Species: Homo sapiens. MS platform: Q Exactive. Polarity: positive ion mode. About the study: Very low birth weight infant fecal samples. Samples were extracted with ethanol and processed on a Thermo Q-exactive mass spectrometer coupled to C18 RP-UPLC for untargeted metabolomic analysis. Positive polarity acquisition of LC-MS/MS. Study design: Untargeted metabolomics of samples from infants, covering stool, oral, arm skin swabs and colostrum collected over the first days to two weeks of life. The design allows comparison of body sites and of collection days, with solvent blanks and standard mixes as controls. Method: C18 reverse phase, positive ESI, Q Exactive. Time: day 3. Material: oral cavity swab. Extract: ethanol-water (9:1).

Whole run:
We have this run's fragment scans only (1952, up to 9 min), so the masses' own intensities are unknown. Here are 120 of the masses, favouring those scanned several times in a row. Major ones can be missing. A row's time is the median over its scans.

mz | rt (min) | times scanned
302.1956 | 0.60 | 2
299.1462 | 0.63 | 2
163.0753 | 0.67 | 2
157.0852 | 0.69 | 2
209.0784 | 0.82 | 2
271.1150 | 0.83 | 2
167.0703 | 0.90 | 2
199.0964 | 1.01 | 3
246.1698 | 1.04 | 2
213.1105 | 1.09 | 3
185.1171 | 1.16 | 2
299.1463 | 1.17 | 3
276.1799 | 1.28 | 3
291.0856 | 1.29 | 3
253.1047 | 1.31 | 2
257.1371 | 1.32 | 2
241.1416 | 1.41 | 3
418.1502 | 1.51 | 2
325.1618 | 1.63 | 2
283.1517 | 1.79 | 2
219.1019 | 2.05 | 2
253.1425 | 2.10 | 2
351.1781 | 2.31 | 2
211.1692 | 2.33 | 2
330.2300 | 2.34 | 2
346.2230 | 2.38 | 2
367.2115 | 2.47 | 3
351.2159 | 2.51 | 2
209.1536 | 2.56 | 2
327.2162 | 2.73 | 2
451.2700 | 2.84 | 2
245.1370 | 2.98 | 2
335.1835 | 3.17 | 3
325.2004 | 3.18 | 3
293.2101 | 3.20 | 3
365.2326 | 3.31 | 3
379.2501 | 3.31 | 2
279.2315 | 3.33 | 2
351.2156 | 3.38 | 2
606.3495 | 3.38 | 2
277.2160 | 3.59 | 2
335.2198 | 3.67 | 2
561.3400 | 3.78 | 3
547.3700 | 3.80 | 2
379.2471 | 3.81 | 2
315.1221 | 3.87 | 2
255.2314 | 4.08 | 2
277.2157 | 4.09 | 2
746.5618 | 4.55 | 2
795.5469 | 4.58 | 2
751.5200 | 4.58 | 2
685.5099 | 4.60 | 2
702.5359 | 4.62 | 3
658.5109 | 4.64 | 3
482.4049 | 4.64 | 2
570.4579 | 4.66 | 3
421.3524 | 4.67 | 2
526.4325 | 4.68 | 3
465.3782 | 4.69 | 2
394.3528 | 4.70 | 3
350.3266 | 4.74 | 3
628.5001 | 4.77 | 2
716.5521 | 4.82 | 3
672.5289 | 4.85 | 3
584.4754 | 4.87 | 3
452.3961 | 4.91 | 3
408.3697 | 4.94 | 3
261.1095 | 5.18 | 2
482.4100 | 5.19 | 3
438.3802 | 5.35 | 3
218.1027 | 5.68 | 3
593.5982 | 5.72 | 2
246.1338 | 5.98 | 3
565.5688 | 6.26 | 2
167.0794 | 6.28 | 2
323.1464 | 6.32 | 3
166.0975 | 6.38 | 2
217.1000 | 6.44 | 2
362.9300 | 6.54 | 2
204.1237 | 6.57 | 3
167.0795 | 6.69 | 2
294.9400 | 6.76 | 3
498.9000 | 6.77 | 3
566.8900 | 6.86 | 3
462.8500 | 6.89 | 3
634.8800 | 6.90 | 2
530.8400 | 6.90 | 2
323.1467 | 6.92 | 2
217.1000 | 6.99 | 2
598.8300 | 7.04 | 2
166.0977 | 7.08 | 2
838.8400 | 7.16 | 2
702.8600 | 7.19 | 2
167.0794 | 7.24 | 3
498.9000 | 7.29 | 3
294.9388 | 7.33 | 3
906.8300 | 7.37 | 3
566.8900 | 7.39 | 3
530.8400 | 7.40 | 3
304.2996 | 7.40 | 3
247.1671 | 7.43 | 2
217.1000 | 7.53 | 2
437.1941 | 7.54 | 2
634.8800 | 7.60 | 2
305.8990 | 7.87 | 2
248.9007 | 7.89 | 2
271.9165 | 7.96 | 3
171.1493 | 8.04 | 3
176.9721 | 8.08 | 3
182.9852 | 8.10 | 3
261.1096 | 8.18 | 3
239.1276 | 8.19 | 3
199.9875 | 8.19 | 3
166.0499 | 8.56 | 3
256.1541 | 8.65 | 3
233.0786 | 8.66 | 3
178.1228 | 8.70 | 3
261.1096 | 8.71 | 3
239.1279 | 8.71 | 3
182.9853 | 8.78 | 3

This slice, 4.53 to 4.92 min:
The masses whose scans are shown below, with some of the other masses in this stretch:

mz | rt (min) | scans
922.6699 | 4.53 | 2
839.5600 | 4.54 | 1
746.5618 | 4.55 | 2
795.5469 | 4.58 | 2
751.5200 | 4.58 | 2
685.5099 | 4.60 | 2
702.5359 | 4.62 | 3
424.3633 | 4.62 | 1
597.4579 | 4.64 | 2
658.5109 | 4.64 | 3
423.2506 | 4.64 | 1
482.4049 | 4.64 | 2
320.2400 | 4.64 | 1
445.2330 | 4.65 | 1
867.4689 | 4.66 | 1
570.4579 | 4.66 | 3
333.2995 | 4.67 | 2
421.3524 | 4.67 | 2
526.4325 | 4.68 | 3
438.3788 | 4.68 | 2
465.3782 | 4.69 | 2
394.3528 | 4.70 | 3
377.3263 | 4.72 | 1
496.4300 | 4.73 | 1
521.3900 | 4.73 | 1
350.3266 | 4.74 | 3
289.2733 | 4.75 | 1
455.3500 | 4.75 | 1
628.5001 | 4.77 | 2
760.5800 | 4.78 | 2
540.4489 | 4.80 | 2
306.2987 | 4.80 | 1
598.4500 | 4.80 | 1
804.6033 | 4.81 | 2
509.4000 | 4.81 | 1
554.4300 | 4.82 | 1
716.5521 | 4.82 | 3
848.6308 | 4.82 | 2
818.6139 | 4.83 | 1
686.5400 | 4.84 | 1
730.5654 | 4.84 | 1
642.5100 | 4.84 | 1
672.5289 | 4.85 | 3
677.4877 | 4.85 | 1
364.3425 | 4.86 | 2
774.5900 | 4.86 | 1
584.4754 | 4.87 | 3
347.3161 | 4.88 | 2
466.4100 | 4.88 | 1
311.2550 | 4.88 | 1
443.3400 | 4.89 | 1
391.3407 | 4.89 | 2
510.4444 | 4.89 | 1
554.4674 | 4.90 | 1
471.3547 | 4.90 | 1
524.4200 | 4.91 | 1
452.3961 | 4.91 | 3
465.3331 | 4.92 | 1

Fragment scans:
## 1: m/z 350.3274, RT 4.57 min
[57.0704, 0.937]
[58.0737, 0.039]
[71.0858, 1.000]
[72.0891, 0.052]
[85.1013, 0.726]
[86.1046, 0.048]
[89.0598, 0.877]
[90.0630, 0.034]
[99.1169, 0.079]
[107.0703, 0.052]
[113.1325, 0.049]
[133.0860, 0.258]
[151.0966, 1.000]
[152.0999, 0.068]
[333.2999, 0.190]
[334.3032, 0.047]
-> [M+NH4]+ of C19H40O4; a weak lead is 2-[2-(2-tridecoxyethoxy)ethoxy]ethanol, CCCCCCCCCCCCCOCCOCCOCCO or something close to it. Estimated probability 0.59. Class: Organooxygen compounds.
Annotated peaks: 333.2999: C19H41O4+ (loss of NH3); 151.0966: C6H15O4+; 113.1325: C8H17+; 107.0703: C4H11O3+; 99.1169: C7H15+; 85.1013: C6H13+; 71.0858: C5H11+; 57.0704: C4H9+

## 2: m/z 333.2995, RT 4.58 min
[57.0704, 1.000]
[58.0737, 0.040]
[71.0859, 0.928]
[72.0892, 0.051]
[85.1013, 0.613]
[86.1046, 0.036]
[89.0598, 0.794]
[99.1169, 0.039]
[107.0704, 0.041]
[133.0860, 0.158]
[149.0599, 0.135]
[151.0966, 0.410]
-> Appears at about the same time as scan 1, and the two masses fit one molecule, C19H40O4, as [M+NH4]+ there and [M+H]+ here. [M+H]+ of C19H40O4; a weak lead is 2-[2-(2-tridecoxyethoxy)ethoxy]ethanol, CCCCCCCCCCCCCOCCOCCOCCO or something close to it. Estimated probability 0.65. Class: Organooxygen compounds.
Annotated peaks: 151.0966: C6H15O4+; 107.0704: C4H11O3+; 85.1013: C6H13+; 71.0859: C5H11+; 57.0704: C4H9+

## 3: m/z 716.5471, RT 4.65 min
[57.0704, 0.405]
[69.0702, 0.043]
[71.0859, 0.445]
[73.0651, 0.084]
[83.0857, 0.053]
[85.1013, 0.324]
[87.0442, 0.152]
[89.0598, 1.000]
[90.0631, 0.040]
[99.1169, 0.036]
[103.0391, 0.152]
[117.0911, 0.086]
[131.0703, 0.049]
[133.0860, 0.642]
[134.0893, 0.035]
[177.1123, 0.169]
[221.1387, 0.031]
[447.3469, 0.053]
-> [M+NH4]+ of C36H74O12; a weak lead is CCCCCCCCCCCCCCOCCOCCOCCOCCOCCOCCOCCOCCOCCOCCOCCO or something close to it. Estimated probability 0.56. Class: Organooxygen compounds.
Annotated peaks: 177.1123: C8H17O4+; 133.0860: C6H13O3+; 131.0703: C6H11O3+; 117.0911: C6H13O2+; 103.0391: C4H7O3+; 89.0598: C4H9O2+; 87.0442: C4H7O2+; 85.1013: C6H13+; 83.0857: C6H11+; 73.0651: C4H9O+; 71.0859: C5H11+; 69.0702: C5H9+; 57.0704: C4H9+

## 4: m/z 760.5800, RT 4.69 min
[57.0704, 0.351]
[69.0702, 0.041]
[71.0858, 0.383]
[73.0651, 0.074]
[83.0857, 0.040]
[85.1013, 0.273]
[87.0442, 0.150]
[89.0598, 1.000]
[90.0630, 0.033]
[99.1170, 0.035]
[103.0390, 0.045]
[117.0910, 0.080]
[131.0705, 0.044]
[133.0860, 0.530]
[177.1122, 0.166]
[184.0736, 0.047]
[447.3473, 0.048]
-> [M+NH4]+ of C38H78O13; a weak lead is CCCCCCCCCCCCCCOCCOCCOCCOCCOCCOCCOCCOCCOCCOCCOCCOCCO or something close to it. Estimated probability 0.53. Class: Organooxygen compounds.
Annotated peaks: 177.1122: C8H17O4+; 133.0860: C6H13O3+; 131.0705: C6H11O3+; 117.0910: C6H13O2+; 103.0390: C4H7O3+; 89.0598: C4H9O2+; 87.0442: C4H7O2+; 85.1013: C6H13+; 83.0857: C6H11+; 73.0651: C4H9O+; 71.0858: C5H11+; 69.0702: C5H9+; 57.0704: C4H9+

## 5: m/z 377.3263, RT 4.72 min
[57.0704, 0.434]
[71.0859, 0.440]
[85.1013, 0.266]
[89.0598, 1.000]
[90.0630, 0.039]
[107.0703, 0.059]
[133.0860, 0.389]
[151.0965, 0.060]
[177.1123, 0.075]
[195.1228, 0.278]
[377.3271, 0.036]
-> [M+H]+ of C21H44O5; a weak lead is 2-[2-[2-(2-tridecoxyethoxy)ethoxy]ethoxy]ethanol, CCCCCCCCCCCCCOCCOCCOCCOCCO or something close to it. Estimated probability 0.58. Class: Organooxygen compounds.
Annotated peaks: 377.3271: C21H45O5+ (precursor); 195.1228: C8H19O5+; 151.0965: C6H15O4+; 107.0703: C4H11O3+; 85.1013: C6H13+; 71.0859: C5H11+; 57.0704: C4H9+

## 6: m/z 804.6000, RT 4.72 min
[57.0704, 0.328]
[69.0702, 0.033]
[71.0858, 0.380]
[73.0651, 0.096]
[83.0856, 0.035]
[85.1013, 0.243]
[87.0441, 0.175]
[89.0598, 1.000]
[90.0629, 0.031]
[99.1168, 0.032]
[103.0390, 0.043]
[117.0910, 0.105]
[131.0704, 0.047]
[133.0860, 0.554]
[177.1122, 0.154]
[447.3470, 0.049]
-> [M+NH4]+ of C40H82O14; a weak lead is CCCCCCCCCCCCCCOCCOCCOCCOCCOCCOCCOCCOCCOCCOCCOCCOCCOCCO or something close to it. Estimated probability 0.52. Class: Organooxygen compounds.
Annotated peaks: 177.1122: C8H17O4+; 133.0860: C6H13O3+; 131.0704: C6H11O3+; 117.0910: C6H13O2+; 103.0390: C4H7O3+; 89.0598: C4H9O2+; 87.0441: C4H7O2+; 85.1013: C6H13+; 73.0651: C4H9O+; 71.0858: C5H11+; 57.0704: C4H9+

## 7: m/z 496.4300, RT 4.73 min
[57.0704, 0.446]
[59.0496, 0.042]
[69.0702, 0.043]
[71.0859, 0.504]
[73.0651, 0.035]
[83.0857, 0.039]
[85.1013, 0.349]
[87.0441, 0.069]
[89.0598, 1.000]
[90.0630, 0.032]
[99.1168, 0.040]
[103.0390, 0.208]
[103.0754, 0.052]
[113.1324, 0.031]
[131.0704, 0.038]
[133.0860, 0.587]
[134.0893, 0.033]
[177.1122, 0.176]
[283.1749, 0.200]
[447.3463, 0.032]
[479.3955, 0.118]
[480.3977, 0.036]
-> Low-mass fragments fit 133.0860 C6H13O3+, 103.0754 C5H11O2+, 103.0390 C4H7O3+, 89.0598 C4H9O2+, 87.0441 C4H7O2+, 85.1013 C6H13+, 71.0859 C5H11+, 57.0704 C4H9+. Formula: undetermined. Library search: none.

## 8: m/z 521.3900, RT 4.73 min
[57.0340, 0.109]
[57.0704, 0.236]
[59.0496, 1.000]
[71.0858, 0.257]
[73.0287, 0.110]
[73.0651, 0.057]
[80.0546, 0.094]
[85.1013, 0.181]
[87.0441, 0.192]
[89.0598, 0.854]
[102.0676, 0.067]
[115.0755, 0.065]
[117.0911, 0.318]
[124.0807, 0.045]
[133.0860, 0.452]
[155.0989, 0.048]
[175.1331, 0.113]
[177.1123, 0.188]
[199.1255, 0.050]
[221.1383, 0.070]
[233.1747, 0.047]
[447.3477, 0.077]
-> Low-mass fragments fit 133.0860 C6H13O3+, 117.0911 C6H13O2+, 115.0755 C6H11O2+, 89.0598 C4H9O2+, 87.0441 C4H7O2+, 85.1013 C6H13+, 73.0651 C4H9O+, 73.0287 C3H5O2+, 71.0858 C5H11+, 59.0496 C3H7O+, 57.0704 C4H9+, 57.0340 C3H5O+. Formula: undetermined. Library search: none.

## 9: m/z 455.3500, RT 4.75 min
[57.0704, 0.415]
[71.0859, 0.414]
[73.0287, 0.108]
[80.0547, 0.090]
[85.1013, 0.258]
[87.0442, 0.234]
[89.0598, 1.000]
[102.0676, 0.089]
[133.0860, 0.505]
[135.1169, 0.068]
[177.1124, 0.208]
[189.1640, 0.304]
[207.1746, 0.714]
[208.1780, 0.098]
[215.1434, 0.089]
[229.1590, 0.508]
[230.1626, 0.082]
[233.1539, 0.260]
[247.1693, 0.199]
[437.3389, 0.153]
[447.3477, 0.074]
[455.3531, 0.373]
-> Ion formula probably C30H47O3+. A better scan would help confirm this. Estimated probability 0.74.
Annotated peaks: 455.3531: C30H47O3+ (precursor); 247.1693: C16H23O2+; 233.1539: C15H21O2+; 229.1590: C16H21O+; 215.1434: C15H19O+; 207.1746: C14H23O+; 189.1640: C14H21+; 135.1169: C10H15+; 87.0442: C4H7O2+; 85.1013: C6H13+; 73.0287: C3H5O2+; 71.0859: C5H11+; 57.0704: C4H9+

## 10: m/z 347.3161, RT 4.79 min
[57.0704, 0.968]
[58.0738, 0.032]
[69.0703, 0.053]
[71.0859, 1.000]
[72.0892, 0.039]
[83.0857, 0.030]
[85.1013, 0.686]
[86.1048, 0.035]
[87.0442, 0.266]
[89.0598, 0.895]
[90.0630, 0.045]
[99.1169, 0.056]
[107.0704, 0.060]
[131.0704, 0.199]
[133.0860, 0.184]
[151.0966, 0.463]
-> [M+H]+ of C20H42O4; a weak lead is 2-[2-(2-tetradecoxyethoxy)ethoxy]ethanol, CCCCCCCCCCCCCCOCCOCCOCCO or something close to it. Estimated probability 0.69.
Annotated peaks: 151.0966: C6H15O4+; 131.0704: C6H11O3+; 107.0704: C4H11O3+; 99.1169: C7H15+; 87.0442: C4H7O2+; 85.1013: C6H13+; 71.0859: C5H11+; 69.0703: C5H9+; 57.0704: C4H9+

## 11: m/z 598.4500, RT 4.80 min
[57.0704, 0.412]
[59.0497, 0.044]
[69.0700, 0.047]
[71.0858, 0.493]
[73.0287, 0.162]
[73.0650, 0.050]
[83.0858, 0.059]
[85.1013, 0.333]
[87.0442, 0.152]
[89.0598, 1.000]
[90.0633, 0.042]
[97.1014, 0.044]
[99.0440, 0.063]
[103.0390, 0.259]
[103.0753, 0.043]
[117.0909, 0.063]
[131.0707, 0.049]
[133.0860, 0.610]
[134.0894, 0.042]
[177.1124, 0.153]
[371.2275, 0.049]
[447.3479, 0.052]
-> [M+NH4]+ of C30H60O10; a weak lead is CCCCCCCCCCCCCC(=O)OCCOCCOCCOCCOCCOCCOCCOCCO or something close to it. A better scan would help confirm this. Estimated probability 0.57.
Annotated peaks: 371.2275: C16H35O9+; 177.1124: C8H17O4+; 133.0860: C6H13O3+; 131.0707: C6H11O3+; 117.0909: C6H13O2+; 103.0753: C5H11O2+; 103.0390: C4H7O3+; 99.0440: C5H7O2+; 97.1014: C7H13+; 89.0598: C4H9O2+; 87.0442: C4H7O2+; 85.1013: C6H13+; 83.0858: C6H11+; 73.0650: C4H9O+; 73.0287: C3H5O2+; 71.0858: C5H11+; 69.0700: C5H9+; 59.0497: C3H7O+; 57.0704: C4H9+

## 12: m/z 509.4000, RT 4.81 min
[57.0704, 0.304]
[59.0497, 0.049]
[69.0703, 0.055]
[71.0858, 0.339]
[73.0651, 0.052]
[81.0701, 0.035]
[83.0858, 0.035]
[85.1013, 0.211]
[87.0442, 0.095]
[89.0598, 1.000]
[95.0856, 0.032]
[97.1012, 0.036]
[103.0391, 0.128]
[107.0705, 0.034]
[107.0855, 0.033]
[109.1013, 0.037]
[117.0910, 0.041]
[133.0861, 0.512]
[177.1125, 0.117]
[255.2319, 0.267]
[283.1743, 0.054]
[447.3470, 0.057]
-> Low-mass fragments fit 133.0861 C6H13O3+, 103.0391 C4H7O3+, 89.0598 C4H9O2+, 87.0442 C4H7O2+, 85.1013 C6H13+, 73.0651 C4H9O+, 71.0858 C5H11+, 69.0703 C5H9+, 57.0704 C4H9+. Formula: undetermined. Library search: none.

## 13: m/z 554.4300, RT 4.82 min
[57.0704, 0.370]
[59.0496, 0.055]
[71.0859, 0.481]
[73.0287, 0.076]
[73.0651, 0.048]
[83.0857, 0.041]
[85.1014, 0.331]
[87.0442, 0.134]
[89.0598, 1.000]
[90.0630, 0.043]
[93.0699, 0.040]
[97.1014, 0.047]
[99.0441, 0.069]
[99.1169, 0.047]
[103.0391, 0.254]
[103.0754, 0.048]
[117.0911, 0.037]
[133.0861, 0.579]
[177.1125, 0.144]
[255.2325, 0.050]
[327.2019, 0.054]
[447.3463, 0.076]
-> Low-mass fragments fit 133.0861 C6H13O3+, 103.0391 C4H7O3+, 89.0598 C4H9O2+, 87.0442 C4H7O2+, 85.1014 C6H13+, 73.0287 C3H5O2+, 71.0859 C5H11+, 59.0496 C3H7O+, 57.0704 C4H9+. Formula: undetermined. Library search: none.

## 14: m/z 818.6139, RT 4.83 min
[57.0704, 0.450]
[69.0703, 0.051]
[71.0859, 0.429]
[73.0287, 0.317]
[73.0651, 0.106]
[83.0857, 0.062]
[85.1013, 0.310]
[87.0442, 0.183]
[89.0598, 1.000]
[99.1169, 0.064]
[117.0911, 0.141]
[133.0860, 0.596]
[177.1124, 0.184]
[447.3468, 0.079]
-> [M+NH4]+ of C41H84O14; a weak lead is CCCCCCCCCCCCCCCOCCOCCOCCOCCOCCOCCOCCOCCOCCOCCOCCOCCOCCO or something close to it. Estimated probability 0.52. Class: Organooxygen compounds.
Annotated peaks: 447.3468: C28H47O4+; 177.1124: C8H17O4+; 133.0860: C6H13O3+; 117.0911: C6H13O2+; 99.1169: C7H15+; 89.0598: C4H9O2+; 87.0442: C4H7O2+; 85.1013: C6H13+; 83.0857: C6H11+; 73.0651: C4H9O+; 73.0287: C3H5O2+; 71.0859: C5H11+; 69.0703: C5H9+; 57.0704: C4H9+

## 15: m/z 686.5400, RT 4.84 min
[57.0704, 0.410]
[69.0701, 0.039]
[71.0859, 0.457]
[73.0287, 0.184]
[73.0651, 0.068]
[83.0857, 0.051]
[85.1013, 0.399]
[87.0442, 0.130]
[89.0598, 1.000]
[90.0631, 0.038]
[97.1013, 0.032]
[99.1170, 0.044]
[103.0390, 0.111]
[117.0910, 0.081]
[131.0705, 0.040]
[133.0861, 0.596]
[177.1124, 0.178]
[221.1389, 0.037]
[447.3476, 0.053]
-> [M+NH4]+ of C35H72O11; a weak lead is CCCCCCCCCCCCCCCOCCOCCOCCOCCOCCOCCOCCOCCOCCOCCO or something close to it. Estimated probability 0.53.
Possible structures for C35H72O11 [M+NH4]+ (probability): CCCCCCCCCCCCCCCOCCOCCOCCOCCOCCOCCOCCOCCOCCOCCO 40%; something else 60%
Annotated peaks: 177.1124: C8H17O4+; 133.0861: C6H13O3+; 131.0705: C6H11O3+; 117.0910: C6H13O2+; 103.0390: C4H7O3+; 99.1170: C7H15+; 89.0598: C4H9O2+; 87.0442: C4H7O2+; 85.1013: C6H13+; 83.0857: C6H11+; 73.0651: C4H9O+; 73.0287: C3H5O2+; 71.0859: C5H11+; 57.0704: C4H9+

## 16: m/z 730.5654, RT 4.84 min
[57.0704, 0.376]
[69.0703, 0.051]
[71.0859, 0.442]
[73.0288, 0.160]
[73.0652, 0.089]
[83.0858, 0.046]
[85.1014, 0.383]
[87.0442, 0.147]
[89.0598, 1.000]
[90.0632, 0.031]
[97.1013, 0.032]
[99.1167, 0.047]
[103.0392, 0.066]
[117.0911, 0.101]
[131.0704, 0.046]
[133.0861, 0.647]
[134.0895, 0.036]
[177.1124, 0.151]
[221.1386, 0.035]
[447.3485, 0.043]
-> [M+NH4]+ of C37H76O12; a weak lead is CCCCCCCCCCCCCCCOCCOCCOCCOCCOCCOCCOCCOCCOCCOCCOCCO or something close to it. Estimated probability 0.51.
Annotated peaks: 177.1124: C8H17O4+; 133.0861: C6H13O3+; 131.0704: C6H11O3+; 117.0911: C6H13O2+; 103.0392: C4H7O3+; 99.1167: C7H15+; 89.0598: C4H9O2+; 87.0442: C4H7O2+; 85.1014: C6H13+; 83.0858: C6H11+; 73.0652: C4H9O+; 73.0288: C3H5O2+; 71.0859: C5H11+; 69.0703: C5H9+; 57.0704: C4H9+

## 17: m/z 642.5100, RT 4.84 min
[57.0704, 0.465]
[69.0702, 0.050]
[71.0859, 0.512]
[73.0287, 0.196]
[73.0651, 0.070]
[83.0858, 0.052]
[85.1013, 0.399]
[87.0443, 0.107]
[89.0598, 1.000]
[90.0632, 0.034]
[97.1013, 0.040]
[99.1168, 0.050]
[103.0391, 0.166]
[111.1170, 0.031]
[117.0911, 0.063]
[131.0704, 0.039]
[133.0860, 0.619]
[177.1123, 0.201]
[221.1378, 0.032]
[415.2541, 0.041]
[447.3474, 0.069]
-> Low-mass fragments fit 133.0860 C6H13O3+, 117.0911 C6H13O2+, 103.0391 C4H7O3+, 89.0598 C4H9O2+, 87.0443 C4H7O2+, 85.1013 C6H13+, 83.0858 C6H11+, 73.0651 C4H9O+, 73.0287 C3H5O2+, 71.0859 C5H11+, 57.0704 C4H9+. Formula: undetermined. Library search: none.

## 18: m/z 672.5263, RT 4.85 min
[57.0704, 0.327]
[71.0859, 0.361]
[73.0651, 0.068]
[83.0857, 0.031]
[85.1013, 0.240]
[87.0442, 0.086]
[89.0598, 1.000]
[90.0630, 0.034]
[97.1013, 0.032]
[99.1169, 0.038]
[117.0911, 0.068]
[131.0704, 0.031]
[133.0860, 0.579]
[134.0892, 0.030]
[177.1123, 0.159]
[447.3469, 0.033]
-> [M+NH4]+ of C34H70O11; a weak lead is CCCCCCCCCCCCCCOCCOCCOCCOCCOCCOCCOCCOCCOCCOCCO or something close to it. Estimated probability 0.59. Class: Organooxygen compounds.
Annotated peaks: 177.1123: C8H17O4+; 133.0860: C6H13O3+; 117.0911: C6H13O2+; 89.0598: C4H9O2+; 87.0442: C4H7O2+; 85.1013: C6H13+; 73.0651: C4H9O+; 71.0859: C5H11+; 57.0704: C4H9+

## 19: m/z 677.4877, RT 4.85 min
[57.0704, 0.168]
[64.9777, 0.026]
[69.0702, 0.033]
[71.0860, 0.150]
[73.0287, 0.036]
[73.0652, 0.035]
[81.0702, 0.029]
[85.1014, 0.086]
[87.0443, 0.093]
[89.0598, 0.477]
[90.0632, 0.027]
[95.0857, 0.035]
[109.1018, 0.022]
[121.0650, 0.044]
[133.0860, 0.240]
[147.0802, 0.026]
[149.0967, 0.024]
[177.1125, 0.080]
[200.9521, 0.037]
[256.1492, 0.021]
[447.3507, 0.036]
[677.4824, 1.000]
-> Low-mass fragments fit 133.0860 C6H13O3+, 121.0650 C8H9O+, 95.0857 C7H11+, 89.0598 C4H9O2+, 87.0443 C4H7O2+, 85.1014 C6H13+, 81.0702 C6H9+, 73.0652 C4H9O+, 73.0287 C3H5O2+, 71.0860 C5H11+, 69.0702 C5H9+, 57.0704 C4H9+. Tentative formulas, best first: C35H70N2O8P+ 0.25. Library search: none.

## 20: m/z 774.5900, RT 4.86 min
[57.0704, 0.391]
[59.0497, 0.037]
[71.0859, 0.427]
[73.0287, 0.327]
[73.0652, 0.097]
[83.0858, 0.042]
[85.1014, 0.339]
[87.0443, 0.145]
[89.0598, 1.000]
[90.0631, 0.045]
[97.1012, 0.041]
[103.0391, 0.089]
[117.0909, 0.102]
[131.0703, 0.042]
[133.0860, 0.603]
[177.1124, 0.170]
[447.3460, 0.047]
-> Ion C39H84NO13+, likely [M+NH4]+ of C39H80O13; structure open. Estimated probability 0.79.
Possible structures for C39H80O13 [M+NH4]+ (probability): CCCCCCCCCCCCCCCOCCOCCOCCOCCOCCOCCOCCOCCOCCOCCOCCOCCO 8%; CCCCCCCCCCCCCOCC(C)OCC(C)OCCOCCOCCOCCOCCOCCOCCOCCOCCOCCO (in silico) 3%; CCCCCCCCCCCCOCC(C)OCC(C)OCC(C)OCCOCCOCCOCCOCCOCCOCCOCCOCCO (in silico) 3%; something else 86%
Annotated peaks: 177.1124: C8H17O4+; 133.0860: C6H13O3+; 131.0703: C6H11O3+; 117.0909: C6H13O2+; 103.0391: C4H7O3+; 97.1012: C7H13+; 89.0598: C4H9O2+; 87.0443: C4H7O2+; 85.1014: C6H13+; 83.0858: C6H11+; 73.0652: C4H9O+; 73.0287: C3H5O2+; 71.0859: C5H11+; 57.0704: C4H9+

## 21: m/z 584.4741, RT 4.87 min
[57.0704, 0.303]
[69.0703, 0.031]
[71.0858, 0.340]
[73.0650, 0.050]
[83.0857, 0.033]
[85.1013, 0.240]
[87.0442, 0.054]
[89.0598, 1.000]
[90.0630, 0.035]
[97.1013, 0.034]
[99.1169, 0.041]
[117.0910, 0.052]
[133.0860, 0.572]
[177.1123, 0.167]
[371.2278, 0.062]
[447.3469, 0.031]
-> [M+NH4]+ of C30H62O9; a weak lead is CCCCCCCCCCCCCCOCCOCCOCCOCCOCCOCCOCCOCCO or something close to it. Estimated probability 0.51. Class: Organooxygen compounds.
Annotated peaks: 371.2278: C16H35O9+; 177.1123: C8H17O4+; 133.0860: C6H13O3+; 117.0910: C6H13O2+; 99.1169: C7H15+; 89.0598: C4H9O2+; 87.0442: C4H7O2+; 85.1013: C6H13+; 73.0650: C4H9O+; 71.0858: C5H11+; 57.0704: C4H9+

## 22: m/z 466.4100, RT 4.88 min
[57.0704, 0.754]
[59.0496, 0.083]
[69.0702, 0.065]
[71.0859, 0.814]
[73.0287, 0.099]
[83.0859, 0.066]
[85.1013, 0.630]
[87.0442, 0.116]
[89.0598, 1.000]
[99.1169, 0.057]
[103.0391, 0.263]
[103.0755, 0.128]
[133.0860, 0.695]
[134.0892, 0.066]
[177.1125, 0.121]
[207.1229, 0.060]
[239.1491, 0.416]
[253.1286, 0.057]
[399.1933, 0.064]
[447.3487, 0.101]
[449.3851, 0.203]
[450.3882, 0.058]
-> [M+NH4]+ of C25H52O6; a weak lead is CCCCCCCCCCCCCCCOCCOCCOCCOCCOCCO or something close to it. Estimated probability 0.53. Class: Organooxygen compounds.
Annotated peaks: 449.3851: C25H53O6+ (loss of NH3); 239.1491: C10H23O6+; 207.1229: C9H19O5+; 103.0755: C5H11O2+; 103.0391: C4H7O3+; 99.1169: C7H15+; 87.0442: C4H7O2+; 85.1013: C6H13+; 83.0859: C6H11+; 73.0287: C3H5O2+; 71.0859: C5H11+; 69.0702: C5H9+; 59.0496: C3H7O+; 57.0704: C4H9+

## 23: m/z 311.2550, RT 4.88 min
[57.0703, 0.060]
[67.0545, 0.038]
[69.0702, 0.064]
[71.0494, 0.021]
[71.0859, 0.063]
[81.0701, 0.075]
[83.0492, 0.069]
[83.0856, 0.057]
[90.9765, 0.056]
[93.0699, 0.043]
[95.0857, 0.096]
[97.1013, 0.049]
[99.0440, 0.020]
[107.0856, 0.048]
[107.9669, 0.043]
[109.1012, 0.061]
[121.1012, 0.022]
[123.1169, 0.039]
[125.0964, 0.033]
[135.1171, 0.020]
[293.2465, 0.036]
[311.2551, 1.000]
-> Ion C17H36NaO3+, likely [M+Na]+ of C17H36O3; structure open. Another ion of the same compound would help confirm this. Estimated probability 0.84.
Annotated peaks: 311.2551: C17H36NaO3+ (precursor); 293.2465: C17H34NaO2+ (loss of H2O); 135.1171: C10H15+; 125.0964: C8H13O+; 123.1169: C9H15+; 121.1012: C9H13+; 109.1012: C8H13+; 107.0856: C8H11+; 97.1013: C7H13+; 95.0857: C7H11+; 93.0699: C7H9+; 83.0856: C6H11+; 83.0492: C5H7O+; 81.0701: C6H9+; 71.0859: C5H11+; 71.0494: C4H7O+; 69.0702: C5H9+; 67.0545: C5H7+; 57.0703: C4H9+

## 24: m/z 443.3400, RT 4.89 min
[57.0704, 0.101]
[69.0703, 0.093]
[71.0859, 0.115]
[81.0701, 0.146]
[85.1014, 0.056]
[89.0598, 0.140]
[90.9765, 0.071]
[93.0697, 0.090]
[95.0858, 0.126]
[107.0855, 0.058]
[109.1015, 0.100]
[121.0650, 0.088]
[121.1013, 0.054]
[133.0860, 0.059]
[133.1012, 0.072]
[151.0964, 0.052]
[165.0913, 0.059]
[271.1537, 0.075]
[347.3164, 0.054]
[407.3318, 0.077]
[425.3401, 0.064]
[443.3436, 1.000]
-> Low-mass fragments fit 133.1012 C10H13+, 133.0860 C6H13O3+, 121.1013 C9H13+, 121.0650 C8H9O+, 109.1015 C8H13+, 107.0855 C8H11+, 95.0858 C7H11+, 93.0697 C7H9+, 89.0598 C4H9O2+, 85.1014 C6H13+, 81.0701 C6H9+, 71.0859 C5H11+, 69.0703 C5H9+, 57.0704 C4H9+. Formula: undetermined. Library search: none.

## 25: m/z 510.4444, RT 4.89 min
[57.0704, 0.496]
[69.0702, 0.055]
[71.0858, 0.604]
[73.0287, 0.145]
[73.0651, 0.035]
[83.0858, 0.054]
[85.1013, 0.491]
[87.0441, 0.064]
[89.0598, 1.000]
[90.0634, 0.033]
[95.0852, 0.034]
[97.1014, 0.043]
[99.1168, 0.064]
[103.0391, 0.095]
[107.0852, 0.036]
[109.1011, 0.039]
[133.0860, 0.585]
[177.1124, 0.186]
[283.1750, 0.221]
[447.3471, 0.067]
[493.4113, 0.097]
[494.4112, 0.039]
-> Low-mass fragments fit 133.0860 C6H13O3+, 103.0391 C4H7O3+, 99.1168 C7H15+, 89.0598 C4H9O2+, 87.0441 C4H7O2+, 85.1013 C6H13+, 83.0858 C6H11+, 73.0287 C3H5O2+, 71.0858 C5H11+, 69.0702 C5H9+, 57.0704 C4H9+. Formula: undetermined. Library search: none.

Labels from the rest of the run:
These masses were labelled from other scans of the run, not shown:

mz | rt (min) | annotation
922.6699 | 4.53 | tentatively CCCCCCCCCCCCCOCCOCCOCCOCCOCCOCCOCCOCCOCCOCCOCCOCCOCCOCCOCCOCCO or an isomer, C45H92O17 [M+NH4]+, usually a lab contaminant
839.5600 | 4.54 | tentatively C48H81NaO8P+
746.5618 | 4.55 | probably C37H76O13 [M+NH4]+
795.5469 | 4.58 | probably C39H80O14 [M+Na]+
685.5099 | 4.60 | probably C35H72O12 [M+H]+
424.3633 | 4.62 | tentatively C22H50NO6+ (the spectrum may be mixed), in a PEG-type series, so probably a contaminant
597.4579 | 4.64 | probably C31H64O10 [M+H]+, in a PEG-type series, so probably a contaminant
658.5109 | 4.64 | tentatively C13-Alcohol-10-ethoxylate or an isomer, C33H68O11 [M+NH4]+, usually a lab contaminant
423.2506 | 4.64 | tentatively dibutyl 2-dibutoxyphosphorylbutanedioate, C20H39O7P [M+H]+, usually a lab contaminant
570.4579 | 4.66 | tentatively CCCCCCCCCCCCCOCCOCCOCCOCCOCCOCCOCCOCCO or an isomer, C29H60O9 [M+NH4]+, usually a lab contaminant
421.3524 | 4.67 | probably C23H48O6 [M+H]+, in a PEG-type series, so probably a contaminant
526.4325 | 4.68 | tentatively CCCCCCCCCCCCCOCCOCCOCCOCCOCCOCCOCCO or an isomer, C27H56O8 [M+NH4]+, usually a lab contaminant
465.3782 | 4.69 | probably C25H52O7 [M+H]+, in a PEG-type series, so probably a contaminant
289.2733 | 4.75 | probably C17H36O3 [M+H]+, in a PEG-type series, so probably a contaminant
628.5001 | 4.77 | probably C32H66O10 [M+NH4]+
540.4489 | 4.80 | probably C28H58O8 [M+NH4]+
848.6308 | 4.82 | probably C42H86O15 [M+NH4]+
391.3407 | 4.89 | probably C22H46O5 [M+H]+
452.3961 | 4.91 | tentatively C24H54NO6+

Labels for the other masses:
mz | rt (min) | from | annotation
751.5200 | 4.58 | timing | probably [M+Na]+ of the molecule that gives 746.5618 (C37H76O13)
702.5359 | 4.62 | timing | probably [M+NH4]+ of the molecule that gives 685.5099 (C35H72O12)
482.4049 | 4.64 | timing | probably [M+NH4]+ of the molecule that gives 465.3782 (C25H52O7), in a PEG-type series, so probably a contaminant
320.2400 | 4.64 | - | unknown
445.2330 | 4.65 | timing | probably [M+Na]+ of the molecule that gives 423.2506 (tentatively dibutyl 2-dibutoxyphosphorylbutanedioate), usually a lab contaminant
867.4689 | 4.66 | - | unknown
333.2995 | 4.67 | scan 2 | tentatively 2-[2-(2-tridecoxyethoxy)ethoxy]ethanol or an isomer, C19H40O4 [M+H]+, usually a lab contaminant
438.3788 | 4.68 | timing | probably [M+NH4]+ of the molecule that gives 421.3524 (C23H48O6), in a PEG-type series, so probably a contaminant
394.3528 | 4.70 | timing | probably [M+NH4]+ of the molecule that gives 377.3263 (C21H44O5), usually a lab contaminant
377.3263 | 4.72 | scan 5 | tentatively 2-[2-[2-(2-tridecoxyethoxy)ethoxy]ethoxy]ethanol or an isomer, C21H44O5 [M+H]+, usually a lab contaminant
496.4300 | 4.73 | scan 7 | unknown
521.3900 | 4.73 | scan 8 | unknown
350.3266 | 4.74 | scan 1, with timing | probably [M+NH4]+ of the molecule that gives 333.2995 (tentatively 2-[2-(2-tridecoxyethoxy)ethoxy]ethanol or an isomer), usually a lab contaminant
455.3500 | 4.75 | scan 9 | tentatively C30H47O3+
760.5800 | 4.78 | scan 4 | tentatively CCCCCCCCCCCCCCOCCOCCOCCOCCOCCOCCOCCOCCOCCOCCOCCOCCO or an isomer, C38H78O13 [M+NH4]+, usually a lab contaminant
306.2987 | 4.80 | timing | probably [M+NH4]+ of the molecule that gives 311.2550 (C17H36O3)
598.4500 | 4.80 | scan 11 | tentatively CCCCCCCCCCCCCC(=O)OCCOCCOCCOCCOCCOCCOCCOCCO or an isomer, C30H60O10 [M+NH4]+, usually a lab contaminant
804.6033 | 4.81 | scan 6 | tentatively CCCCCCCCCCCCCCOCCOCCOCCOCCOCCOCCOCCOCCOCCOCCOCCOCCOCCO or an isomer, C40H82O14 [M+NH4]+, usually a lab contaminant
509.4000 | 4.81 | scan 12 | unknown
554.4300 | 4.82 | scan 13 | unknown
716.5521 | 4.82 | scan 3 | tentatively CCCCCCCCCCCCCCOCCOCCOCCOCCOCCOCCOCCOCCOCCOCCOCCO or an isomer, C36H74O12 [M+NH4]+, usually a lab contaminant
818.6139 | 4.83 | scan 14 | tentatively CCCCCCCCCCCCCCCOCCOCCOCCOCCOCCOCCOCCOCCOCCOCCOCCOCCOCCO or an isomer, C41H84O14 [M+NH4]+, usually a lab contaminant
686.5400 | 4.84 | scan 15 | tentatively CCCCCCCCCCCCCCCOCCOCCOCCOCCOCCOCCOCCOCCOCCOCCO or an isomer, C35H72O11 [M+NH4]+, usually a lab contaminant
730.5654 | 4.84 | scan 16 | tentatively CCCCCCCCCCCCCCCOCCOCCOCCOCCOCCOCCOCCOCCOCCOCCOCCO or an isomer, C37H76O12 [M+NH4]+, usually a lab contaminant
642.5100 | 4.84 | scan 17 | unknown
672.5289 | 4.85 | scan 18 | tentatively CCCCCCCCCCCCCCOCCOCCOCCOCCOCCOCCOCCOCCOCCOCCO or an isomer, C34H70O11 [M+NH4]+, usually a lab contaminant
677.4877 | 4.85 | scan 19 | unknown
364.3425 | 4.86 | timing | probably [M+NH4]+ of the molecule that gives 347.3161 (tentatively 2-[2-(2-tetradecoxyethoxy)ethoxy]ethanol or an isomer), usually a lab contaminant
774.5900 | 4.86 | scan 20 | probably C39H80O13 [M+NH4]+
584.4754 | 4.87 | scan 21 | tentatively CCCCCCCCCCCCCCOCCOCCOCCOCCOCCOCCOCCOCCO or an isomer, C30H62O9 [M+NH4]+, usually a lab contaminant
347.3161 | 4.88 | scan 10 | tentatively 2-[2-(2-tetradecoxyethoxy)ethoxy]ethanol or an isomer, C20H42O4 [M+H]+, usually a lab contaminant
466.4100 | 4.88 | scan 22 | tentatively CCCCCCCCCCCCCCCOCCOCCOCCOCCOCCO or an isomer, C25H52O6 [M+NH4]+, usually a lab contaminant
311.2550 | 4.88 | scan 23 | probably C17H36O3 [M+Na]+
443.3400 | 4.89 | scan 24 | unknown
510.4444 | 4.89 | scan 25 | unknown
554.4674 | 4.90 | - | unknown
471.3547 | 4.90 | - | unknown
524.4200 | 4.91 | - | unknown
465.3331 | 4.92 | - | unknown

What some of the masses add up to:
- At 4.55 min, 2 masses probably come from one molecule, C37H76O13: 746.5618 [M+NH4]+ and 751.5200 [M+Na]+.
- At 4.60 min, 2 masses probably come from one molecule, C35H72O12: 685.5099 [M+H]+ and 702.5359 [M+NH4]+.
- At 4.64 min, 2 masses probably come from one molecule, tentatively dibutyl 2-dibutoxyphosphorylbutanedioate (C20H39O7P), usually a lab contaminant: 423.2506 [M+H]+ and 445.2330 [M+Na]+.
- At 4.67 min, 2 masses probably come from one molecule, tentatively 2-[2-(2-tridecoxyethoxy)ethoxy]ethanol or an isomer (C19H40O4), usually a lab contaminant: 333.2995 [M+H]+ and 350.3266 [M+NH4]+.
- At 4.67 min, 2 masses probably come from one molecule, C23H48O6, in a PEG-type series, so probably a contaminant: 421.3524 [M+H]+ and 438.3788 [M+NH4]+.
- At 4.69 min, 2 masses probably come from one molecule, C25H52O7, in a PEG-type series, so probably a contaminant: 465.3782 [M+H]+ and 482.4049 [M+NH4]+.
- At 4.72 min, 2 masses probably come from one molecule, tentatively 2-[2-[2-(2-tridecoxyethoxy)ethoxy]ethoxy]ethanol or an isomer (C21H44O5), usually a lab contaminant: 377.3263 [M+H]+ and 394.3528 [M+NH4]+.
- At 4.88 min, 2 masses probably come from one molecule, tentatively 2-[2-(2-tetradecoxyethoxy)ethoxy]ethanol or an isomer (C20H42O4), usually a lab contaminant: 347.3161 [M+H]+ and 364.3425 [M+NH4]+.
- At 4.88 min, 2 masses probably come from one molecule, C17H36O3: 311.2550 [M+Na]+ and 306.2987 [M+NH4]+.